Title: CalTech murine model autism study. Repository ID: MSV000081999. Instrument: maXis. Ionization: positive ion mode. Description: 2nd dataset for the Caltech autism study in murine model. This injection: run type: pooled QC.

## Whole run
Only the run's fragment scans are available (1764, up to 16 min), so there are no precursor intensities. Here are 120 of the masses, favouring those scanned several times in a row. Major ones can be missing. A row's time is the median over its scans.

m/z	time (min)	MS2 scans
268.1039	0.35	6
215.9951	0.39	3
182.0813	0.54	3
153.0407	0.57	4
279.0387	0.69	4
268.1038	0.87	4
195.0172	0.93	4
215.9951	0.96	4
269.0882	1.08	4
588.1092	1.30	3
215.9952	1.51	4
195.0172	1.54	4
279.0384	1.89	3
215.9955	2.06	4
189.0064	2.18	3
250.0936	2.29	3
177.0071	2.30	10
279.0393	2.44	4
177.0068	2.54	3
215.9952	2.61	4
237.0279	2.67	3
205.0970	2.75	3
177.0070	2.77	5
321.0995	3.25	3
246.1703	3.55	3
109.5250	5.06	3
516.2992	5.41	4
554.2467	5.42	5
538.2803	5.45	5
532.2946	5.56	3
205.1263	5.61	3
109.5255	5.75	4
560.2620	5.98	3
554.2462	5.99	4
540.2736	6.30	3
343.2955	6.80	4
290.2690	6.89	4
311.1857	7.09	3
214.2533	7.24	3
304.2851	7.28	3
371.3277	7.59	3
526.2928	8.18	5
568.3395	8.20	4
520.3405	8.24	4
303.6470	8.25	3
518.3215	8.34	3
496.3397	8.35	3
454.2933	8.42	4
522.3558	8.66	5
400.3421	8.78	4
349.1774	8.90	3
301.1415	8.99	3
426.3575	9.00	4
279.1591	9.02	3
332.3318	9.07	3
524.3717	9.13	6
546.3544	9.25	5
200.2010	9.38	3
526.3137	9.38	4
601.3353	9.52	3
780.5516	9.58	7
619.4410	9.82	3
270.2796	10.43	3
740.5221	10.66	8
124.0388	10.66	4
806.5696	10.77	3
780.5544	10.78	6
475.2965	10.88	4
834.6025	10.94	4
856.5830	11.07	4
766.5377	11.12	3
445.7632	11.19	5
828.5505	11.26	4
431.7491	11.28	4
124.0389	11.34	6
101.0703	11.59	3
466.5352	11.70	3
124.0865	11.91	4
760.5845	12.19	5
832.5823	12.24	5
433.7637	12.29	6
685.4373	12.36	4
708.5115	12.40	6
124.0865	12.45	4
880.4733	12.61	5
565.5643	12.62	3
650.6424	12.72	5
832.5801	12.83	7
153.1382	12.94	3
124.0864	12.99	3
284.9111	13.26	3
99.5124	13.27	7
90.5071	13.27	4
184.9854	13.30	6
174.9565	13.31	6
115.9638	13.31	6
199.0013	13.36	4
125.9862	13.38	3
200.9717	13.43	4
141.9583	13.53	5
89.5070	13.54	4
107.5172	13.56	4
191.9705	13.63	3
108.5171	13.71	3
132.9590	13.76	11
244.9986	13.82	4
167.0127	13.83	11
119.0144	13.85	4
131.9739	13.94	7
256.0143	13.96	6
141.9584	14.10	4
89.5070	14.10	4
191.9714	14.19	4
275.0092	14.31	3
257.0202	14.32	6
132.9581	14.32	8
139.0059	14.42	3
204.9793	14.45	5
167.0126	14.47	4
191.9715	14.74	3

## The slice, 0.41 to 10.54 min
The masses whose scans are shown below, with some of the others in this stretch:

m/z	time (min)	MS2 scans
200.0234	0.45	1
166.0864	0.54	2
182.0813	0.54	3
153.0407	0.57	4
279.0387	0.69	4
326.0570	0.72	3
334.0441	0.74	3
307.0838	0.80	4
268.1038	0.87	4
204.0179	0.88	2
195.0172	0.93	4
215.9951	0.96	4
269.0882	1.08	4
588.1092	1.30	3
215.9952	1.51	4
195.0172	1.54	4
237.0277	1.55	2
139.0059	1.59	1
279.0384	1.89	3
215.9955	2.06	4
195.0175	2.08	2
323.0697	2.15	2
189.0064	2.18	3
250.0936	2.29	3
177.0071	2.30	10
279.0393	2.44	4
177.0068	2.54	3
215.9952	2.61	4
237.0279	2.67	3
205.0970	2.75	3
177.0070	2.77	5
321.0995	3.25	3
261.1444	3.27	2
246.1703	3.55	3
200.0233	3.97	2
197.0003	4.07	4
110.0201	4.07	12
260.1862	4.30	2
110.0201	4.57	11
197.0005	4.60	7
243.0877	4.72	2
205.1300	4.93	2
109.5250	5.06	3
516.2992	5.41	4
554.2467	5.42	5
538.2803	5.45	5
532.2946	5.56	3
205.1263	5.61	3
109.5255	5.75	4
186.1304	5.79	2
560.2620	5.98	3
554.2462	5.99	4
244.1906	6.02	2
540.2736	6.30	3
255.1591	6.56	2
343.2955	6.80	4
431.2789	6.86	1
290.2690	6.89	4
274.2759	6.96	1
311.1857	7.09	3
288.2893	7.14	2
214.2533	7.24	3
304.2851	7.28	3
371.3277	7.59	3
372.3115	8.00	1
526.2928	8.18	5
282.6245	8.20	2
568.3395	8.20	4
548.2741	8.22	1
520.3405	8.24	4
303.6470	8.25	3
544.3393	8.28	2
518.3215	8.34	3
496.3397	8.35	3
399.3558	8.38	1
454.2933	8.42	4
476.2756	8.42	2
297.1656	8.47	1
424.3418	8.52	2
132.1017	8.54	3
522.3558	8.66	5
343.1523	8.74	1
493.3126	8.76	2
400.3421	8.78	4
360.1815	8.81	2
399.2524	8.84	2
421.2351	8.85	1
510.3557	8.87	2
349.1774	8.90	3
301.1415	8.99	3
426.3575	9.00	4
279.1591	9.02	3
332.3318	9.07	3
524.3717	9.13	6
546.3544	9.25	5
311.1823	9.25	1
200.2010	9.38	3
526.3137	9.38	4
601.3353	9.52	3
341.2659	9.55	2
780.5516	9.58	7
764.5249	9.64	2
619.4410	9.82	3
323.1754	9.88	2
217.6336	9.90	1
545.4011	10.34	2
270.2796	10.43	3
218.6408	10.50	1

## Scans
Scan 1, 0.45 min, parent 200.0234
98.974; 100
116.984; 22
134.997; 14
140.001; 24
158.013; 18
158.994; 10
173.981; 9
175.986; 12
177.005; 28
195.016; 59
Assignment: Reads as calcium adduct ion (CaC6H10NO4+). (p = 0.97)

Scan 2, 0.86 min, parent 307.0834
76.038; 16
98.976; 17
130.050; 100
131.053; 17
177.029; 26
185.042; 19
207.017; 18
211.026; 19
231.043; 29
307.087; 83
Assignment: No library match. Formula: undetermined.

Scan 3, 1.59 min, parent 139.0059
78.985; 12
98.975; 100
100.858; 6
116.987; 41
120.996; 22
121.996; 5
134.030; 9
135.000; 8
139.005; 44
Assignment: Best ion formula, uncertain: C3H7O4S+. (p = 0.64).
Peak assignments: 139.005 precursor; 120.996 C3H5O3S+ (loss of H2O); 98.975 H3O4S+ (loss of C3H4); 78.985 CH3O2S+ (loss of C2H4O2)

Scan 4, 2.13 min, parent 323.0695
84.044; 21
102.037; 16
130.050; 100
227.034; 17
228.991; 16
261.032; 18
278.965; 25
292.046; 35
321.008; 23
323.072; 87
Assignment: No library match. Formula: undetermined.

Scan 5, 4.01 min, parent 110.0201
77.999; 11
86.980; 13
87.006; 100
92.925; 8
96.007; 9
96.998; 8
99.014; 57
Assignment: Reads as inorganic or metal-containing ion. A better scan would help confirm this. (p = 0.80)

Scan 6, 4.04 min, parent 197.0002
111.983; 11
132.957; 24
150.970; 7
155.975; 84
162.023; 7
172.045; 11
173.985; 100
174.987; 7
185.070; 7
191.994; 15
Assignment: Reads as inorganic or metal-containing ion. (p = 0.80)

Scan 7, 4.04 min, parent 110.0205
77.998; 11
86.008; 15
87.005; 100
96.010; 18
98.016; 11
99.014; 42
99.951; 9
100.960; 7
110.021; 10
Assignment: Reads as inorganic or metal-containing ion. A better scan would help confirm this. (p = 0.90)

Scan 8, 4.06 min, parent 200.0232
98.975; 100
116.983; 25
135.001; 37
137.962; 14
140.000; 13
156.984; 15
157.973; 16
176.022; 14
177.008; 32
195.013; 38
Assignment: Reads as calcium adduct ion (CaC6H10NO4+). A better scan would help confirm this. (p = 0.95)

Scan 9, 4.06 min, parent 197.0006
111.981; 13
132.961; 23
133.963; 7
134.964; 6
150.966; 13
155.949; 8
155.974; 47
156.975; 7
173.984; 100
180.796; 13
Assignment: Reads as inorganic or metal-containing ion. (p = 0.80)

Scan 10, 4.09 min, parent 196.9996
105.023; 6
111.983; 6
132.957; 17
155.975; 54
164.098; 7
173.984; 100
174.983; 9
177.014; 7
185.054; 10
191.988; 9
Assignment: Reads as inorganic or metal-containing ion. (p = 0.80)

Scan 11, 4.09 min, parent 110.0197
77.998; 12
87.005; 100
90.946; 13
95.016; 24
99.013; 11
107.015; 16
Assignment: Reads as inorganic or metal-containing ion. A better scan would help confirm this. (p = 0.80)

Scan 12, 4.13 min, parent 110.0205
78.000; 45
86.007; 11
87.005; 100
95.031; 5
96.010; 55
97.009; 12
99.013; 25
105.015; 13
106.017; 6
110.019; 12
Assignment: Reads as inorganic or metal-containing ion. A better scan would help confirm this. (p = 0.90)

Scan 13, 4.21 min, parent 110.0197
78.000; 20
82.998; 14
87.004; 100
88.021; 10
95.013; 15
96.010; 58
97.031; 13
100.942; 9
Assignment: Reads as inorganic or metal-containing ion. A better scan would help confirm this. (p = 0.80)

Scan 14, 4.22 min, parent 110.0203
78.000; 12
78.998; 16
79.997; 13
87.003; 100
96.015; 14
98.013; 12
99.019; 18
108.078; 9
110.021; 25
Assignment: Reads as inorganic or metal-containing ion. A better scan would help confirm this. (p = 0.87)

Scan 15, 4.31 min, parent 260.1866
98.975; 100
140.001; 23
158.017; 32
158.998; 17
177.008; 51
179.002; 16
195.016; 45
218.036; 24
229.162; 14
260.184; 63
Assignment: Composition C13H26NO4+; not identified further. A better scan would help confirm this. Some main peaks are unassigned, so the spectrum may be mixed.

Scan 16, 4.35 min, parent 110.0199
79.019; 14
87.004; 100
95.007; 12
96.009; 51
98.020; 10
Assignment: Reads as inorganic or metal-containing ion. A better scan would help confirm this. (p = 0.78)

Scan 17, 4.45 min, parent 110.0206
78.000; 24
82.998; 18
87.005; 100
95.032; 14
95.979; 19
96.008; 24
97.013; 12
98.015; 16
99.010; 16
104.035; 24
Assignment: Reads as inorganic or metal-containing ion. A better scan would help confirm this. (p = 0.90)

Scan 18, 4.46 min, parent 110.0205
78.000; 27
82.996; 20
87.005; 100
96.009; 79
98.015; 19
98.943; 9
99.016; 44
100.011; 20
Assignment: Reads as inorganic or metal-containing ion. A better scan would help confirm this. (p = 0.90)

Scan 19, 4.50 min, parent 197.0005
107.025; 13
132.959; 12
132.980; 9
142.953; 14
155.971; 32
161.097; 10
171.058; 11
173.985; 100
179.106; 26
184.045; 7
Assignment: Best ion formula, uncertain: C7H5N2O3S+. A better scan would help confirm this. Some main peaks are unassigned, so the spectrum may be mixed.

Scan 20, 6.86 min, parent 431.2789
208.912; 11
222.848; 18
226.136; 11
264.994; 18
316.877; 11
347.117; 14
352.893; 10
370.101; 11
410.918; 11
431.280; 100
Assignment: Best ion formula, uncertain: C24H40NaO5+. Another ion of the same compound would help confirm this.

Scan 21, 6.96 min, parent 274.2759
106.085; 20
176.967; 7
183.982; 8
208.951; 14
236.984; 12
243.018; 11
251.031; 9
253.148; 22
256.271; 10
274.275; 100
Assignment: Best ion formula, uncertain: C16H36NO2+. A better scan would help confirm this.

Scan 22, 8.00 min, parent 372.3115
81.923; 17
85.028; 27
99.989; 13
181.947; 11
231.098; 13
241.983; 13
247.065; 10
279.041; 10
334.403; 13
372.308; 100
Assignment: Composition C21H42NO4+; not identified further. A better scan would help confirm this.

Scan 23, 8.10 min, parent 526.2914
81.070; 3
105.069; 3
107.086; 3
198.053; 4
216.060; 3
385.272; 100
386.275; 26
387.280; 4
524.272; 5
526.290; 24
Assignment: Fragments are those of a lysophosphatidylethanolamine. Mass fits LPE 22:6, C27H44NO7P, as [M+H]+. Double-bond position and branching are not determined.
Peak assignments: 526.290 precursor; 385.272 C25H37O3+

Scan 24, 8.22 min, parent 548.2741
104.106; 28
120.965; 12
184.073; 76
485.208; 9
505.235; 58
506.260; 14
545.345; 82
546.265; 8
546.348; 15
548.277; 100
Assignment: Elutes with scan 23, and the two masses fit one molecule, C27H44NO7P, as [M+H]+ there and [M+Na]+ here. So this ion is probably C27H44NNaO7P+.
Peak assignments: 548.277 precursor; 506.260 C25H42NNaO6P+ (loss of C2H2O); 505.235 C25H39NaO7P+ (loss of C2H5N); 104.106 C5H14NO+

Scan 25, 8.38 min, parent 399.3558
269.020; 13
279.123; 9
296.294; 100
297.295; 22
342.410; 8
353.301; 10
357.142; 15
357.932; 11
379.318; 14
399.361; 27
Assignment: Likely formula C23H46N2O3 ([M+H]+, ion C23H47N2O3+). A better scan would help confirm this. (p = 0.80).
Possible structures for C23H46N2O3 [M+H]+ (probability): 0.36 pendecamaine, CCCCCCCCCCCCCCCC(=O)NCCC[N+](C)(C)CC(=O)[O-]; 0.64 not listed
Peak assignments: 399.361 precursor; 296.294 C19H38NO+

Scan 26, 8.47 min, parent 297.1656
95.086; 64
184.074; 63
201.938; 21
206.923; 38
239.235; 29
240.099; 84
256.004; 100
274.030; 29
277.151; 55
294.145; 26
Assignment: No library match. Formula: undetermined.

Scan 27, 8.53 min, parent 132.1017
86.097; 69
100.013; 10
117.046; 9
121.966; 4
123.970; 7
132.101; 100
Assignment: Likely formula C6H13NO2 ([M+H]+, ion C6H14NO2+). (p = 0.97).
Peak assignments: 132.101 precursor; 86.097 C5H12N+ (loss of CH2O2)

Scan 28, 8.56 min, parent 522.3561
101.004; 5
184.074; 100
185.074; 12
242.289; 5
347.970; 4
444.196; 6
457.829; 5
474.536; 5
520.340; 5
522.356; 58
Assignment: Composition C26H53NO7P+; not identified further. (p = 0.99)

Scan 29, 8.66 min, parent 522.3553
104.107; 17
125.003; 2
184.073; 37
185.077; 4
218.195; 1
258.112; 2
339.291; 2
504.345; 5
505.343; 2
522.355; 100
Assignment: Fragments are those of a lysophosphatidylcholine. Mass fits LPC 18:1, C26H52NO7P, as [M+H]+. Double-bond position and branching are not determined.
Peak assignments: 522.355 precursor; 504.345 C26H51NO6P+ (loss of H2O); 184.073 C5H15NO4P+; 104.107 C5H14NO+

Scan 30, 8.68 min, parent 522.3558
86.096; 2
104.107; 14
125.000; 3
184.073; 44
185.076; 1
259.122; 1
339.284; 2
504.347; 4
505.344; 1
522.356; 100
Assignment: Fragments are those of a lysophosphatidylcholine. Mass fits LPC 18:1, C26H52NO7P, as [M+H]+. The chain is known only by its carbons and double bonds.
Peak assignments: 522.356 precursor; 504.347 C26H51NO6P+ (loss of H2O); 184.073 C5H15NO4P+; 125.000 C2H6O4P+; 104.107 C5H14NO+; 86.096 C5H12N+

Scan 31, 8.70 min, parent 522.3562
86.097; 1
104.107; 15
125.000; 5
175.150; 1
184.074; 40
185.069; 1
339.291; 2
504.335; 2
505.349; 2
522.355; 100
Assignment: Lipid: LPC 18:1 (C26H52NO7P, [M+H]+).
Peak assignments: 522.355 precursor; 339.291 C21H39O3+; 125.000 C2H6O4P+; 104.107 C5H14NO+

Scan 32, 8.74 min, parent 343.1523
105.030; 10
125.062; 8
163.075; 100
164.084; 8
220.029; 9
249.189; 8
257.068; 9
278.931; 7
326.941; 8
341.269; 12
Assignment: Tentatively Di(propylene glycol) dibenzoate, CC(COCC(C)OC(=O)c1ccccc1)OC(=O)c1ccccc1 (C20H22O5, [M+H]+). (p = 0.52).
Possible structures for C20H22O5 [M+H]+ (probability): 0.52 Di(propylene glycol) dibenzoate, CC(COCC(C)OC(=O)c1ccccc1)OC(=O)c1ccccc1; 0.03 2-(2-benzoyloxypropoxy)propyl benzoate, CC(COC(=O)c1ccccc1)OCC(C)OC(=O)c1ccccc1; 0.45 not listed
Peak assignments: 163.075 C10H11O2+

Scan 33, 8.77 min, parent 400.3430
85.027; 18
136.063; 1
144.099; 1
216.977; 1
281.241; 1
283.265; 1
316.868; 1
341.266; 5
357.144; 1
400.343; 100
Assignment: Composition C23H46NO4+; not identified further. (p = 1.00). Likely class: Fatty Acyls.
Peak assignments: 400.343 precursor; 341.266 C20H37O4+ (loss of C3H9N); 85.027 C4H5O2+

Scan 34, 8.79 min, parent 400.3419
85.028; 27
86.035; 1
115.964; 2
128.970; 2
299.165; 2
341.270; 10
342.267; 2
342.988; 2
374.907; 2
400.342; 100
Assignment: Composition C23H46NO4+; not identified further. (p = 1.00). Likely class: Fatty Acyls.
Peak assignments: 400.342 precursor; 341.270 C20H37O4+ (loss of C3H9N); 85.028 C4H5O2+

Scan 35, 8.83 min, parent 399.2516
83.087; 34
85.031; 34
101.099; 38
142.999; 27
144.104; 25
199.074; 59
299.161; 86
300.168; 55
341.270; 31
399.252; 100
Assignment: Tentatively Tri(butoxyethyl)phosphate, CCCCOCCOP(=O)(OCCOCCCC)OCCOCCCC (C18H39O7P, [M+H]+). Some main peaks are unassigned, so the spectrum may be mixed.

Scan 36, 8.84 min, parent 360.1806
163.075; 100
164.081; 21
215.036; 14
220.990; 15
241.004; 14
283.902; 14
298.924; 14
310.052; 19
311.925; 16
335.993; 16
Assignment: Appears at about the same time as scan 32, and the two masses fit one molecule, C20H22O5, as [M+H]+ there and [M+NH4]+ here. That would make the ion C20H26NO5+.

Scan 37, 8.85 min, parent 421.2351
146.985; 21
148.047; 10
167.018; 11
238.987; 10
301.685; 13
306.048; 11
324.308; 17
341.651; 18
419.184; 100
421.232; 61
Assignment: Comes out with scan 35, and the two masses fit one molecule, C18H39O7P, as [M+H]+ there and [M+Na]+ here. That would make the ion C18H39NaO7P+.

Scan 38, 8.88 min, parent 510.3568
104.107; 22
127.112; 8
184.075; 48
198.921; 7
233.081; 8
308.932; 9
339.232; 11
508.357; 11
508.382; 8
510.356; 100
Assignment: lysophosphatidylcholine; LPC 17:0; C25H52NO7P; [M+H]+.
Peak assignments: 510.356 precursor; 184.075 C12H10NO+; 127.112 C8H15O+; 104.107 C5H14NO+

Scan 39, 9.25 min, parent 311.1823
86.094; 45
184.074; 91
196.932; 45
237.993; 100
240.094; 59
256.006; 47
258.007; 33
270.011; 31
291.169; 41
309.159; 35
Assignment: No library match. Formula: undetermined.

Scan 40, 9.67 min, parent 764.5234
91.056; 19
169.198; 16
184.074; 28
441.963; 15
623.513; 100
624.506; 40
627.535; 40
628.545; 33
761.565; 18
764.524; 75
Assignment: Best ion formula, uncertain: C43H75NO8P+.

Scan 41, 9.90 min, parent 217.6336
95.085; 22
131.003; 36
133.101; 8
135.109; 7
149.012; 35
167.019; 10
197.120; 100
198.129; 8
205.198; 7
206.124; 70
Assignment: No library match. Formula: undetermined.

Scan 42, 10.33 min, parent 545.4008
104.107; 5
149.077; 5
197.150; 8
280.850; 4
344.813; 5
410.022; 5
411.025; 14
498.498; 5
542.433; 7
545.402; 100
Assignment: Best ion formula, uncertain: C28H58NaO8+. Another ion of the same compound would help confirm this.

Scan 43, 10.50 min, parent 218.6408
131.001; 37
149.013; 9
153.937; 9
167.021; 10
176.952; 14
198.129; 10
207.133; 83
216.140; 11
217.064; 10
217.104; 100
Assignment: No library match. Formula: undetermined.

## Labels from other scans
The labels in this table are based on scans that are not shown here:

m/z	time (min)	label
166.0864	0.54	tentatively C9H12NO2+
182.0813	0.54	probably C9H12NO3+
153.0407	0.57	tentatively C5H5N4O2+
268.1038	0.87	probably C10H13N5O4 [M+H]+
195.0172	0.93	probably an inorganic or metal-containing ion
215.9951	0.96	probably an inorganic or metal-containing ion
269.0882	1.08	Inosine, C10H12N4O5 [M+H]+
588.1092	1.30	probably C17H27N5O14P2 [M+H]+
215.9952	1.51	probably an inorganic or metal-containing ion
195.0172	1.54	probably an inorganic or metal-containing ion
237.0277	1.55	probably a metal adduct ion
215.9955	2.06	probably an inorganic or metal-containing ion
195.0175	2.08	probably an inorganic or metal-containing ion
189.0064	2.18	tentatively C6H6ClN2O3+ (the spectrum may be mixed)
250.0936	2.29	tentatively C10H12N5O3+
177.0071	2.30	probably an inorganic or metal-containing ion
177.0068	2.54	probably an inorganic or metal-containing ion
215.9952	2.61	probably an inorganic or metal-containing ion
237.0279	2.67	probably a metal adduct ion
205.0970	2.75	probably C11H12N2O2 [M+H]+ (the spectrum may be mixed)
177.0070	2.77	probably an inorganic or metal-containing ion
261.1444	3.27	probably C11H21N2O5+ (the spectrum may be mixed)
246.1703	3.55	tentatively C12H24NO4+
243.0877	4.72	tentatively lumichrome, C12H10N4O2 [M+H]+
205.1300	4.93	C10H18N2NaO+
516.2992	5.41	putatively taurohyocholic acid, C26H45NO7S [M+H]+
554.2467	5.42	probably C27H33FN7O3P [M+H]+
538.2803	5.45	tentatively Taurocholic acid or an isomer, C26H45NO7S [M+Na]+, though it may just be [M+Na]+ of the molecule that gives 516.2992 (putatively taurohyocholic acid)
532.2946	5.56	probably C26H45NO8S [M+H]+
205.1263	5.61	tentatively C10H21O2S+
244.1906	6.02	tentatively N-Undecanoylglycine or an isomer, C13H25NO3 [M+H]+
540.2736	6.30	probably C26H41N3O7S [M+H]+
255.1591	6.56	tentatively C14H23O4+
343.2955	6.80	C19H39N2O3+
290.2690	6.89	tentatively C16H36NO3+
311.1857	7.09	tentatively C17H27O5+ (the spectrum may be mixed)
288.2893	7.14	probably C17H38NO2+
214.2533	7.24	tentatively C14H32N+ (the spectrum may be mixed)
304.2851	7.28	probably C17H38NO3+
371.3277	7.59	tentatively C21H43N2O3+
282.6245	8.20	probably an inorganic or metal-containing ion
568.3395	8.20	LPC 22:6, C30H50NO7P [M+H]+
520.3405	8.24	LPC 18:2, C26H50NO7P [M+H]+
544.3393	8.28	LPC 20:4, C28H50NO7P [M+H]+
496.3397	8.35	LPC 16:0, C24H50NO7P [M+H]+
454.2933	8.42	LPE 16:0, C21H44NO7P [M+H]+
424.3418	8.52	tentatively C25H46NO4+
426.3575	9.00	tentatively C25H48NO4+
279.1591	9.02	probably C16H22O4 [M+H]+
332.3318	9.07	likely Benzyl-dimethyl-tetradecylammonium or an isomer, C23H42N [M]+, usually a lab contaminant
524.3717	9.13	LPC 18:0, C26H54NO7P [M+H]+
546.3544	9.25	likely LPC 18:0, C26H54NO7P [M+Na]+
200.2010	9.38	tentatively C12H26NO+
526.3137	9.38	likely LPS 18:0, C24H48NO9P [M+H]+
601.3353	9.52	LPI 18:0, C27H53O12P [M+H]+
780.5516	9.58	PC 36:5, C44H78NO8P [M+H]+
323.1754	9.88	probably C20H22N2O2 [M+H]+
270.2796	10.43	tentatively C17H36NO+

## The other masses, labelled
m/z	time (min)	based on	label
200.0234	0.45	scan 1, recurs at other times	probably a calcium adduct ion (perhaps background, or a peak's tail)
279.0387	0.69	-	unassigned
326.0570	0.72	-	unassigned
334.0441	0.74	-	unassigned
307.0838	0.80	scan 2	unassigned
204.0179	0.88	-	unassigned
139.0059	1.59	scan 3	tentatively C3H7O4S+
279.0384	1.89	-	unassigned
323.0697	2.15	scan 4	unassigned
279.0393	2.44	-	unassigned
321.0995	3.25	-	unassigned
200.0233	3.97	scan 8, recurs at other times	probably a calcium adduct ion (perhaps background, or a peak's tail)
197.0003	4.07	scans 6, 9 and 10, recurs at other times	probably an inorganic or metal-containing ion (perhaps background, or a peak's tail)
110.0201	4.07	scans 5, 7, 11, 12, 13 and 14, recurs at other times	probably an inorganic or metal-containing ion (perhaps background, or a peak's tail)
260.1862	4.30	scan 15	probably C13H26NO4+ (the spectrum may be mixed)
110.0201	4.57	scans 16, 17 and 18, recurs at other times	probably an inorganic or metal-containing ion (perhaps background, or a peak's tail)
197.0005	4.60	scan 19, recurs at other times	tentatively C7H5N2O3S+ (the spectrum may be mixed) (perhaps background, or a peak's tail)
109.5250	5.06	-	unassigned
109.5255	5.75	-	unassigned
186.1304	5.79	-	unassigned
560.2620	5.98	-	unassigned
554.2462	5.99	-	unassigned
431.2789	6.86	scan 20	tentatively C24H40NaO5+
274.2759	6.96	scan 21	tentatively C16H36NO2+
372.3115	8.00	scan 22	probably C21H42NO4+
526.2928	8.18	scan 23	LPE 22:6, C27H44NO7P [M+H]+
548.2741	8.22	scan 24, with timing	probably [M+Na]+ of the molecule that gives 526.2928 (LPE 22:6)
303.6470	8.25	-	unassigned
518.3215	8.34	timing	probably [M+Na]+ of the molecule that gives 496.3397 (LPC 16:0)
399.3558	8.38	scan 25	probably C23H46N2O3 [M+H]+
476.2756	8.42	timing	probably [M+Na]+ of the molecule that gives 454.2933 (LPE 16:0)
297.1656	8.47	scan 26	unassigned
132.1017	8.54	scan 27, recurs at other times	probably C6H13NO2 [M+H]+ (perhaps background, or a peak's tail)
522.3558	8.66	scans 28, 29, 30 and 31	LPC 18:1, C26H52NO7P [M+H]+
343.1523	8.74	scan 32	tentatively Di(propylene glycol) dibenzoate, C20H22O5 [M+H]+, usually a lab contaminant
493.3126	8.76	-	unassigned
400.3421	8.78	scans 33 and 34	C23H46NO4+
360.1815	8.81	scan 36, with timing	probably [M+NH4]+ of the molecule that gives 343.1523 (tentatively Di(propylene glycol) dibenzoate), usually a lab contaminant
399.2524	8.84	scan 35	tentatively Tri(butoxyethyl)phosphate, C18H39O7P [M+H]+ (the spectrum may be mixed), usually a lab contaminant
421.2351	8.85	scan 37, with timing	probably [M+Na]+ of the molecule that gives 399.2524 (tentatively Tri(butoxyethyl)phosphate), usually a lab contaminant
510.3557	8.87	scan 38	LPC 17:0, C25H52NO7P [M+H]+
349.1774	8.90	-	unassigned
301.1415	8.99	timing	probably [M+Na]+ of the molecule that gives 279.1591 (C16H22O4)
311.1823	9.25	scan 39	unassigned
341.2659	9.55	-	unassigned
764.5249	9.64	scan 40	tentatively C43H75NO8P+
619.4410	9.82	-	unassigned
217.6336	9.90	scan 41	unassigned
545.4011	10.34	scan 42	tentatively C28H58NaO8+
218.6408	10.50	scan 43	unassigned

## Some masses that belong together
- At 8.18 min, 2 masses probably come from one molecule, LPE 22:6 (C27H44NO7P): 526.2928 [M+H]+ and 548.2741 [M+Na]+.
- At 8.35 min, 2 masses probably come from one molecule, LPC 16:0 (C24H50NO7P): 496.3397 [M+H]+ and 518.3215 [M+Na]+.
- At 8.42 min, 2 masses probably come from one molecule, LPE 16:0 (C21H44NO7P): 454.2933 [M+H]+ and 476.2756 [M+Na]+.
- At 8.74 min, 2 masses probably come from one molecule, tentatively Di(propylene glycol) dibenzoate (C20H22O5), usually a lab contaminant: 343.1523 [M+H]+ and 360.1815 [M+NH4]+.
- At 8.84 min, 2 masses probably come from one molecule, tentatively Tri(butoxyethyl)phosphate (C18H39O7P), usually a lab contaminant: 399.2524 [M+H]+ and 421.2351 [M+Na]+.
- At 9.02 min, 2 masses probably come from one molecule, C16H22O4: 279.1591 [M+H]+ and 301.1415 [M+Na]+.